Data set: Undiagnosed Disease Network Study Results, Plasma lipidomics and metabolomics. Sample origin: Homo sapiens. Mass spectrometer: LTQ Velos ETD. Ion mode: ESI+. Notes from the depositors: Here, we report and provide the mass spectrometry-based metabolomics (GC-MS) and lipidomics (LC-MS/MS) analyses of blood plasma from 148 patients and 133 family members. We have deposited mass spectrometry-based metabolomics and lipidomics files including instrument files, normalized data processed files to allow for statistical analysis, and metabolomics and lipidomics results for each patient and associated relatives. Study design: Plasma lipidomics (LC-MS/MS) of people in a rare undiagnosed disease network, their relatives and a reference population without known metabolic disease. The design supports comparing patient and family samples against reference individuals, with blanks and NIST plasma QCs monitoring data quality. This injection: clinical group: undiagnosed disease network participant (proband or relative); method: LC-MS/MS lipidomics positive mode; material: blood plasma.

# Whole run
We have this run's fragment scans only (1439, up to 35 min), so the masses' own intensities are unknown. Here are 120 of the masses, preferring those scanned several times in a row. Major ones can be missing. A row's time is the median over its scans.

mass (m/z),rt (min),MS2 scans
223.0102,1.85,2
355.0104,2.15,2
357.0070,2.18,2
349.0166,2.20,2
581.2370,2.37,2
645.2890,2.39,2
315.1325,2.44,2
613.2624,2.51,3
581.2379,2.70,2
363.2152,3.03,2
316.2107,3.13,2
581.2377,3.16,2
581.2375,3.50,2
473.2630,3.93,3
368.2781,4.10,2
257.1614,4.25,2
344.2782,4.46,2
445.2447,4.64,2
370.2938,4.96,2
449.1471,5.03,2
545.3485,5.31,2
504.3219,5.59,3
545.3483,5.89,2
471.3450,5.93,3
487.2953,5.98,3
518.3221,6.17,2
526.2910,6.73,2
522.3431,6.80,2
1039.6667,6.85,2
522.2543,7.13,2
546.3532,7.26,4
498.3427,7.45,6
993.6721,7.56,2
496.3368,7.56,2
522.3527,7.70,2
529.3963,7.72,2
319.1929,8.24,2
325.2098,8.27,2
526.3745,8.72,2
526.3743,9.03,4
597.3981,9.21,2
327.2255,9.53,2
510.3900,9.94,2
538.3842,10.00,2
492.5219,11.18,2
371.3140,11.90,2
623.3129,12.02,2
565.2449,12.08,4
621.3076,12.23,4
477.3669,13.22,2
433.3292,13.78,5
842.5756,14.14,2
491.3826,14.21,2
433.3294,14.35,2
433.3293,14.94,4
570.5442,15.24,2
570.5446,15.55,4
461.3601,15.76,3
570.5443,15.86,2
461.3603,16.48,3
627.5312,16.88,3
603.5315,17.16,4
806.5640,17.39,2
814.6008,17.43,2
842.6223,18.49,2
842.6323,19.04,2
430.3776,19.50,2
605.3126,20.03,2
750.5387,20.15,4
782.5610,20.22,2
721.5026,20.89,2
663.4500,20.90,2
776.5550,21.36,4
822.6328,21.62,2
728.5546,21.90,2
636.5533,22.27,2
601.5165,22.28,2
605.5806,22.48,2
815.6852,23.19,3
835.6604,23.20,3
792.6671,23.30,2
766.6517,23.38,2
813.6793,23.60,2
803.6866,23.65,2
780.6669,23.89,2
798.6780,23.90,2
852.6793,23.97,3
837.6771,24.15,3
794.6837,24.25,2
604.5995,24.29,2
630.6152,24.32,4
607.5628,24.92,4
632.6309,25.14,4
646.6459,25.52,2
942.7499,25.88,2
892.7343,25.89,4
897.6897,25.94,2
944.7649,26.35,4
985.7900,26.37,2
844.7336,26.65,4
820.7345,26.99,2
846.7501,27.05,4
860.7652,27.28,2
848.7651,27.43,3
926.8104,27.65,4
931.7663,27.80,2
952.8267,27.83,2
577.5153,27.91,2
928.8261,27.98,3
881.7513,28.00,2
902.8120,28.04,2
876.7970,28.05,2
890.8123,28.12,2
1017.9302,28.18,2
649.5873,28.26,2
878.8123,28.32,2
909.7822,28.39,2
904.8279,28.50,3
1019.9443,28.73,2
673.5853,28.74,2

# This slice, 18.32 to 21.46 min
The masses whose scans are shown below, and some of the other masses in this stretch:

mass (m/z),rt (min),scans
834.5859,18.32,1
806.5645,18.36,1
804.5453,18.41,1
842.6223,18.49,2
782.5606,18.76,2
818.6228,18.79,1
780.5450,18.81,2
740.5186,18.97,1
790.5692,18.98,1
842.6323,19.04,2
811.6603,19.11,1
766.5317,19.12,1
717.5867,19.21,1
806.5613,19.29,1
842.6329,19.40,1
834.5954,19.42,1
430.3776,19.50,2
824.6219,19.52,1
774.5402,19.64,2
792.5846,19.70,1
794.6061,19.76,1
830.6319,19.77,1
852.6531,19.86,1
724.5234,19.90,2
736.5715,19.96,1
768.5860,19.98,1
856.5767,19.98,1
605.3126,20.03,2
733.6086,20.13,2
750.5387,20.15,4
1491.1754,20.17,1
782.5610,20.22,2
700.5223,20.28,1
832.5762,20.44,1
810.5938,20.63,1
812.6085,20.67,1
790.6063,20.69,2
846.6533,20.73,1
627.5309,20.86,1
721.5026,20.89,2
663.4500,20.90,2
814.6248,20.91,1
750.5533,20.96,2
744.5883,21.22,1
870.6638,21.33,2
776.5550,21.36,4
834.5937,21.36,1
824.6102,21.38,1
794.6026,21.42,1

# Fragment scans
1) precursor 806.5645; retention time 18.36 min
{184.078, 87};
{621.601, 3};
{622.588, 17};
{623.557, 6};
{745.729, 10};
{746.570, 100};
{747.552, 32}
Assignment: Ion formula C46H81NO8P+; adduct and structure open. A better scan would help confirm this.

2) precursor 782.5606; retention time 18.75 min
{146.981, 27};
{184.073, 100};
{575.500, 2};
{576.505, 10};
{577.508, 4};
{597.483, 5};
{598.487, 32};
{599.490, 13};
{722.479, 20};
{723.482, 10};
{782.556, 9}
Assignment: Best ion formula, uncertain: C44H81NO8P+.
Fragment ions: 184.073 = C5H15NO4P+ | 597.483 = C32H70O7P+ (C12H11NO lost)

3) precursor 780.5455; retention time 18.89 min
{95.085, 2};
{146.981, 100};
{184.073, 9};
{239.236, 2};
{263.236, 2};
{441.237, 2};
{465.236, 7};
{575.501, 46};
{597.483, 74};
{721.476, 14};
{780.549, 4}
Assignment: C42H80NNaO8P+; most likely C42H80NO8P as [M+Na]+. No structure assigned. Likely class: Glycerophospholipids.
Fragment ions: 146.981 = C2H5NaO4P+ | 465.236 = C23H39NaO6P+ | 721.476 = C39H71NaO8P+ (C3H9N lost) | 780.549 = C42H80NNaO8P+ precursor

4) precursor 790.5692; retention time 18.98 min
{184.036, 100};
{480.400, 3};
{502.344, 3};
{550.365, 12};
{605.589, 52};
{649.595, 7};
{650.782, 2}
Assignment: Best ion formula, uncertain: C46H81NO7P+. A better scan would help confirm this.
Fragment ions: 184.036 = C4H11NO5P+ | 550.365 = C31H53NO5P+ | 605.589 = C43H75N+•

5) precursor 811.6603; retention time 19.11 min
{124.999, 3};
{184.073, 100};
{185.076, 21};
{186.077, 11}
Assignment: Tentatively the lipid SM 42:3;O2 (C47H91N2O6P, [M+H]+).
Fragment ions: 184.073 = C5H15NO4P+

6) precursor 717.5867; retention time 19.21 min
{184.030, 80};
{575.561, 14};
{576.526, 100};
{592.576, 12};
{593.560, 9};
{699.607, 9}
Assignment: Best ion formula, uncertain: C40H82N2O6P+.
Fragment ions: 593.560 = C37H73N2O3+ (C3H9O3P lost)

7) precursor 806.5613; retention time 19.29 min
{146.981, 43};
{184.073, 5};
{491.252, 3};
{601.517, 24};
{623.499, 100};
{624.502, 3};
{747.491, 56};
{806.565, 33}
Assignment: Best ion formula, uncertain: C44H82NNaO8P+. Likely class: Glycerophospholipids.
Fragment ions: 146.981 = C2H5NaO4P+ | 747.491 = C41H73NaO8P+ (C3H9N lost) | 806.565 = C44H82NNaO8P+ precursor

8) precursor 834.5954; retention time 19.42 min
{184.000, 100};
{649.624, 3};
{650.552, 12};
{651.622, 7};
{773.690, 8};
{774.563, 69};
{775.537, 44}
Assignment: Best ion formula, uncertain: C48H85NO8P+. A better scan would help confirm this.

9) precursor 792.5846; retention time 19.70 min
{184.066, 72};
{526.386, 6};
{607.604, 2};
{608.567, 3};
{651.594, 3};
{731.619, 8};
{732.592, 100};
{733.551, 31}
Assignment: Best ion formula, uncertain: C46H83NO7P+. A better scan would help confirm this.

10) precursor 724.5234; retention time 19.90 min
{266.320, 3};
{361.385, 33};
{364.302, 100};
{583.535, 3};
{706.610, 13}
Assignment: Best ion formula, uncertain: C41H75NO7P+. A better scan would help confirm this.

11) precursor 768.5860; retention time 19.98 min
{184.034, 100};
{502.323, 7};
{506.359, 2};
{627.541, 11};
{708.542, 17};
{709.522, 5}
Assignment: Best ion formula, uncertain: C44H83NO7P+. A better scan would help confirm this. Much of the strong signal is not assigned to this ion.

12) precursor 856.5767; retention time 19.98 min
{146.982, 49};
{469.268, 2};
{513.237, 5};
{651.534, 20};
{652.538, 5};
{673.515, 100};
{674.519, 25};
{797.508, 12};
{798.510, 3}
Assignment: Tentatively the lipid PC 40:6 (C48H84NO8P, [M+Na]+).
Fragment ions: 146.982 = C2H5NaO4P+ | 513.237 = C27H39NaO6P+ | 651.534 = C43H71O4+ | 797.508 = C45H75NaO8P+ (C3H9N lost)

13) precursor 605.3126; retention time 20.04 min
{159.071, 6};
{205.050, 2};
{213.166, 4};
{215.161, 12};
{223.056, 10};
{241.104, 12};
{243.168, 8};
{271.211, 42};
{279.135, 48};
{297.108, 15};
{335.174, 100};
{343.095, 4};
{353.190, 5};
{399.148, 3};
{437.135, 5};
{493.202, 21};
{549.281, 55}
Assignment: Ion formula C33H51O6P2+; adduct and structure open. A better scan would help confirm this.

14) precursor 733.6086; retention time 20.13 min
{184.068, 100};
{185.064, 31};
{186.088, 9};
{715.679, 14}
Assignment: Best ion formula, uncertain: C41H84N2O6P+. What was isolated is the M+2 isotope of that ion.

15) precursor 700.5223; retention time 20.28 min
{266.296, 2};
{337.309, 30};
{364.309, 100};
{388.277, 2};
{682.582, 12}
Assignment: Best ion formula, uncertain: C39H75NO7P+. Likely class: Glycerophospholipids. A better scan would help confirm this.
Fragment ions: 337.309 = C22H41O2+

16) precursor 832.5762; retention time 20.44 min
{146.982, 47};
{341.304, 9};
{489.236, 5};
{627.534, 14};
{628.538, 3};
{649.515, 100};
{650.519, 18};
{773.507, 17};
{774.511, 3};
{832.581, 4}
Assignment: Tentatively the lipid PC 38:4 (C46H84NO8P, [M+Na]+).
Fragment ions: 146.982 = C2H5NaO4P+ | 341.304 = C21H41O3+ | 489.236 = C25H39NaO6P+ | 627.534 = C41H71O4+ | 773.507 = C43H75NaO8P+ (C3H9N lost) | 832.581 = C46H84NNaO8P+ precursor

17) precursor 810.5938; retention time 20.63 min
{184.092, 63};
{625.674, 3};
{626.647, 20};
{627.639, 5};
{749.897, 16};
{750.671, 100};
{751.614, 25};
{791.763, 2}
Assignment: Best ion formula, uncertain: C46H85NO8P+. Much of the strong signal is not assigned to this ion.

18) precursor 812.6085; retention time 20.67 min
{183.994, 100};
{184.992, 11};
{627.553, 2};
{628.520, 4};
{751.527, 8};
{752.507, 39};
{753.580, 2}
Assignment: Best ion formula, uncertain: C44H88NNaO8P+.

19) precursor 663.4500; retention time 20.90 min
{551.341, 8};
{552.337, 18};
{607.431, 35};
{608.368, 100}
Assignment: Ion formula C42H64O4P+; adduct and structure open. A better scan would help confirm this. Much of the strong signal is not assigned to this ion.

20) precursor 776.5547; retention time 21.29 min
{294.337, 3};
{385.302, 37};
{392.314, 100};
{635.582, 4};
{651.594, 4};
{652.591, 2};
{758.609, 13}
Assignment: Tentatively the lipid PE 40:5 (C45H80NO8P, [M+H-H2O]+).
Fragment ions: 392.314 = C24H42NO3+

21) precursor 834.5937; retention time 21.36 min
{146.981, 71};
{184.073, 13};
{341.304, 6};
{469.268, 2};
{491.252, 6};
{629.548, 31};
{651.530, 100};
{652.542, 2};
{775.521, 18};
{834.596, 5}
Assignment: Best ion formula, uncertain: C46H86NNaO8P+. Likely class: Glycerophospholipids.
Fragment ions: 146.981 = C2H5NaO4P+ | 341.304 = C21H41O3+ | 491.252 = C25H41NaO6P+ | 775.521 = C43H77NaO8P+ (C3H9N lost) | 834.596 = C46H86NNaO8P+ precursor

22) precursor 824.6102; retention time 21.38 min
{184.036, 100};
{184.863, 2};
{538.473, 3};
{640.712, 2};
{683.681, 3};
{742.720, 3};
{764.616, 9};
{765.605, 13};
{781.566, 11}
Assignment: Best ion formula, uncertain: C47H87NO8P+.
Fragment ions: 184.036 = C4H11NO5P+

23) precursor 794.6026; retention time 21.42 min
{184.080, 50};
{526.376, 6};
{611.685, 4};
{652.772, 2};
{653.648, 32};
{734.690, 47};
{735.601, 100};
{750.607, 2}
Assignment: Tentatively the lipid PC 38:3 (C46H86NO8P, [M+H-H2O]+). A better scan would help confirm this.
Fragment ions: 653.648 = C45H83NO+• | 735.601 = C45H84O5P+ (CHNO2 lost)

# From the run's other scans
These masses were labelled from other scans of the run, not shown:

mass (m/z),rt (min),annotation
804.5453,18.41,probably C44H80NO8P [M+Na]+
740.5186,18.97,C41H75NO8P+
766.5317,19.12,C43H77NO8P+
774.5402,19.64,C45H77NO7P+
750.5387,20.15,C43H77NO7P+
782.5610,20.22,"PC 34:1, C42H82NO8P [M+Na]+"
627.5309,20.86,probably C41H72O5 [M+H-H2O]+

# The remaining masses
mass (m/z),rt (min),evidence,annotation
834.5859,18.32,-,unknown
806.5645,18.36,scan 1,probably C46H81NO8P+
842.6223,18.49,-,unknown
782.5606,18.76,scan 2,tentatively C44H81NO8P+
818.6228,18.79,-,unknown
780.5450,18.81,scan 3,probably C42H80NO8P [M+Na]+
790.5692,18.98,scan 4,tentatively C46H81NO7P+
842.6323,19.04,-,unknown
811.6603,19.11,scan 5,"tentatively SM 42:3;O2, C47H91N2O6P [M+H]+"
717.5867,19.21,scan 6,tentatively C40H82N2O6P+
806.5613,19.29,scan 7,tentatively C44H82NNaO8P+
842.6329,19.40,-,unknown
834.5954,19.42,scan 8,tentatively C48H85NO8P+
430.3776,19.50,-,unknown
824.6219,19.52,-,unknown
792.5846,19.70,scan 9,tentatively C46H83NO7P+
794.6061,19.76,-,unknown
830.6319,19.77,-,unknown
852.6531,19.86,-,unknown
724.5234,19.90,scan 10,tentatively C41H75NO7P+
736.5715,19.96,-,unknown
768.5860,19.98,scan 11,tentatively C44H83NO7P+ (the spectrum may be mixed)
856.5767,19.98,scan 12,"tentatively PC 40:6, C48H84NO8P [M+Na]+"
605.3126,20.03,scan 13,probably C33H51O6P2+
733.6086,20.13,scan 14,perhaps an isotope peak of C41H84N2O6P+
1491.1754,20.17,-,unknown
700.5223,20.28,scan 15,tentatively C39H75NO7P+
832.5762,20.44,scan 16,"tentatively PC 38:4, C46H84NO8P [M+Na]+"
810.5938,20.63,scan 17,tentatively C46H85NO8P+ (the spectrum may be mixed)
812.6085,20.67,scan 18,tentatively C44H88NNaO8P+
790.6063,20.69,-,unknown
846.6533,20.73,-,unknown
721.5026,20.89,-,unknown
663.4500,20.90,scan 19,probably C42H64O4P+ (the spectrum may be mixed)
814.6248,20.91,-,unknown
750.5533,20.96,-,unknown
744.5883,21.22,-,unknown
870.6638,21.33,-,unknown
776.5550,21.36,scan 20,"tentatively PE 40:5, C45H80NO8P [M+H-H2O]+"
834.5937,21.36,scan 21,tentatively C46H86NNaO8P+
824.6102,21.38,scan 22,tentatively C47H87NO8P+
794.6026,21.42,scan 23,"tentatively PC 38:3, C46H86NO8P [M+H-H2O]+"